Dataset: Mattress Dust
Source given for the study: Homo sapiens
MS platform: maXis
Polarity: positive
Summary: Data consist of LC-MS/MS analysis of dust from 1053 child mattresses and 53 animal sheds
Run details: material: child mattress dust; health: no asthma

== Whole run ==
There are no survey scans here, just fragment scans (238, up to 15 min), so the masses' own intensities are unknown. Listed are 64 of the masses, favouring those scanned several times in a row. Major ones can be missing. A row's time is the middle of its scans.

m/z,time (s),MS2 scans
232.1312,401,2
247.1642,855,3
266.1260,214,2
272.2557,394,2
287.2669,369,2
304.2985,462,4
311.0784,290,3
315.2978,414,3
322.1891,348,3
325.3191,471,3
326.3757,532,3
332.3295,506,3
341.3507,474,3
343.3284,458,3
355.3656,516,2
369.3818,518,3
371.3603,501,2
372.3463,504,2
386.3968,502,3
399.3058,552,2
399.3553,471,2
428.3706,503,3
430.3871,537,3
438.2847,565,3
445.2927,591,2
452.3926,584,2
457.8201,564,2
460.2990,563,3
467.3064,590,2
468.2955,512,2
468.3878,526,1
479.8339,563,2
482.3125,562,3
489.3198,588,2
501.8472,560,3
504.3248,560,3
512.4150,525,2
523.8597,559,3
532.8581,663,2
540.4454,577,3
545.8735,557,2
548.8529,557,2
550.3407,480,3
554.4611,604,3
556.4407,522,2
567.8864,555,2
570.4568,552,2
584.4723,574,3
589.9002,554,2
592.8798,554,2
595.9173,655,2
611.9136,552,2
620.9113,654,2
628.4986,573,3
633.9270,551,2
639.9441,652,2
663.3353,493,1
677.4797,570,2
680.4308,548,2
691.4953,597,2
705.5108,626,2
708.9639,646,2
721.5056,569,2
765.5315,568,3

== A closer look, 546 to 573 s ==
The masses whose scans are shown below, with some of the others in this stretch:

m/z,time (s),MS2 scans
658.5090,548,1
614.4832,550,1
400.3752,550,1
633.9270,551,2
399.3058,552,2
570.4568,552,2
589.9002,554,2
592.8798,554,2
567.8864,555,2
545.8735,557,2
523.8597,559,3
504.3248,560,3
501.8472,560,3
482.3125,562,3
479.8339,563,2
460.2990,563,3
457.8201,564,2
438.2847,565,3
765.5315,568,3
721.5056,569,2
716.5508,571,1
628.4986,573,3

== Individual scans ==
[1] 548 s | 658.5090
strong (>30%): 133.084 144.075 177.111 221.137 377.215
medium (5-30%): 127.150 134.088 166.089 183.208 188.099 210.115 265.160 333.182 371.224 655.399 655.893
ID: Ion C33H72NO11+, likely [M+NH4]+ of C33H68O11; structure open.
Possible structures for C33H68O11 [M+NH4]+ (probability):
  C13-Alcohol-10-ethoxylate, CCCCCCCCCCCCCOCCOCCOCCOCCOCCOCCOCCOCCOCCOCCO, p=0.30
  not listed, p=0.70
Fragment ions:
  371.224 C16H35O9+
  265.160 C19H21O+
  221.137 C10H21O5+
  210.115 C11H16NO3+
  133.084 C6H13O3+

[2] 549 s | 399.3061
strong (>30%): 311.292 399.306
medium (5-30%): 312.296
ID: [M+Na]+ of C21H44O5; a weak lead is 2-[2-[2-(2-tridecan-7-yloxyethoxy)ethoxy]ethoxy]ethanol, CCCCCCC(CCCCCC)OCCOCCOCCOCCO or something close to it. Another ion of the same compound would help confirm this.
Fragment ions:
  399.306 C21H44NaO5+ (precursor)
  311.292 C20H39O2+

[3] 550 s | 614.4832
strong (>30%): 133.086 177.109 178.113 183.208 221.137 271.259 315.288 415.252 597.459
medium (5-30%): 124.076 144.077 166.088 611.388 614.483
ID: Ion formula probably C31H68NO10+.
Fragment ions:
  614.483 C31H68NO10+ (precursor)
  597.459 C31H65O10+
  415.252 C18H39O10+
  315.288 C19H39O3+
  221.137 C10H21O5+
  166.088 C9H12NO2+
  133.086 C6H13O3+

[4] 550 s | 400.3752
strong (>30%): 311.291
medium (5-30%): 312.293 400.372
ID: Ion formula C24H50NO3+; adduct and structure open. A better scan would help confirm this.
Possible structures for C24H50NO3 [M]+ (probability):
  2-hydroxyethyl-dimethyl-(2-octadecanoyloxyethyl)azanium, CCCCCCCCCCCCCCCCCC(=O)OCC[N+](C)(C)CCO, p=0.38
  not listed, p=0.62
Fragment ions:
  311.291 C20H39O2+

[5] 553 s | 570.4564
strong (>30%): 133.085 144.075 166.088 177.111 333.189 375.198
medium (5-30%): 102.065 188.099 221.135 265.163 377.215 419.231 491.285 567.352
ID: Ion formula C29H64NO9+; adduct and structure open. A better scan would help confirm this.

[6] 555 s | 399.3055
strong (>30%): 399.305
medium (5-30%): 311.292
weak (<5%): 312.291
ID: [M+Na]+ of C21H44O5; a weak lead is 2-[2-[2-(2-tridecan-7-yloxyethoxy)ethoxy]ethoxy]ethanol, CCCCCCC(CCCCCC)OCCOCCOCCOCCO or something close to it. Another ion of the same compound would help confirm this.
Fragment ions:
  399.305 C21H44NaO5+ (precursor)
  311.292 C20H39O2+

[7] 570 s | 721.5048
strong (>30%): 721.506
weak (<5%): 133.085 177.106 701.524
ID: Ion formula probably C36H74NaO12+. Another ion of the same compound would help confirm this.

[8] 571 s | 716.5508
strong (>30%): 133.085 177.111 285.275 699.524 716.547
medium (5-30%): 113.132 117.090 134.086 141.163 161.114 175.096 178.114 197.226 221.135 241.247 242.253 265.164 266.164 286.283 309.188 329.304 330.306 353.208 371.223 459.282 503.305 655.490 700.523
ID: Ion C36H78NO12+, likely [M+NH4]+ of C36H74O12; structure open.
Possible structures for C36H74O12 [M+NH4]+ (probability):
  CCCCCCCCCCCCCCOCCOCCOCCOCCOCCOCCOCCOCCOCCOCCOCCO, p=0.43
  not listed, p=0.57
Fragment ions:
  716.547 C36H78NO12+ (precursor)
  700.523 C35H74NO12+
  699.524 C36H75O12+
  503.305 C22H47O12+
  459.282 C20H43O11+
  353.208 C23H29O3+
  329.304 C20H41O3+
  285.275 C18H37O2+
  265.164 C12H25O6+
  197.226 C14H29+
  175.096 C8H15O4+
  141.163 C10H21+
  133.085 C6H13O3+
  117.090 C6H13O2+
  113.132 C8H17+

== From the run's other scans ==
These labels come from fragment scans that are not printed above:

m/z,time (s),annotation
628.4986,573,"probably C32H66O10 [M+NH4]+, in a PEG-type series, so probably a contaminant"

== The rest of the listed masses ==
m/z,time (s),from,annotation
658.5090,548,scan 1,probably C33H68O11 [M+NH4]+
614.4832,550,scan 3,tentatively C31H68NO10+
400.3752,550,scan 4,probably C24H50NO3+
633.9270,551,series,"probably an ethoxylated polymer, one of a series 44.026 Da apart in neutral mass"
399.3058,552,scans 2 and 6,"tentatively 2-[2-[2-(2-tridecan-7-yloxyethoxy)ethoxy]ethoxy]ethanol or an isomer, C21H44O5 [M+Na]+, usually a lab contaminant"
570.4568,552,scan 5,probably C29H64NO9+
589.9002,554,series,"probably an ethoxylated polymer, one of a series 44.026 Da apart in neutral mass"
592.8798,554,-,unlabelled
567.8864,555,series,"probably an ethoxylated polymer, one of a series 44.026 Da apart in neutral mass"
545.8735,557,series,"probably an ethoxylated polymer, one of a series 44.026 Da apart in neutral mass"
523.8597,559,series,"probably an ethoxylated polymer, one of a series 44.026 Da apart in neutral mass"
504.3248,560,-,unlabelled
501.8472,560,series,"probably an ethoxylated polymer, one of a series 44.026 Da apart in neutral mass"
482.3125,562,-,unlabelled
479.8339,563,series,"probably an ethoxylated polymer, one of a series 44.026 Da apart in neutral mass"
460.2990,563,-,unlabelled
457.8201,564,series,"probably an ethoxylated polymer, one of a series 44.026 Da apart in neutral mass"
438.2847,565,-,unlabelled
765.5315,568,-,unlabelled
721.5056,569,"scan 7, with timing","probably [M+Na]+ of the molecule that gives 716.5508 (C36H74O12), in a PEG-type series, so probably a contaminant"
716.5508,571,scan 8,"probably C36H74O12 [M+NH4]+, in a PEG-type series, so probably a contaminant"

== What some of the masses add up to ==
- At 571 s, 2 masses probably come from one molecule, C36H74O12, in a PEG-type series, so probably a contaminant: 716.5508 [M+NH4]+ and 721.5056 [M+Na]+.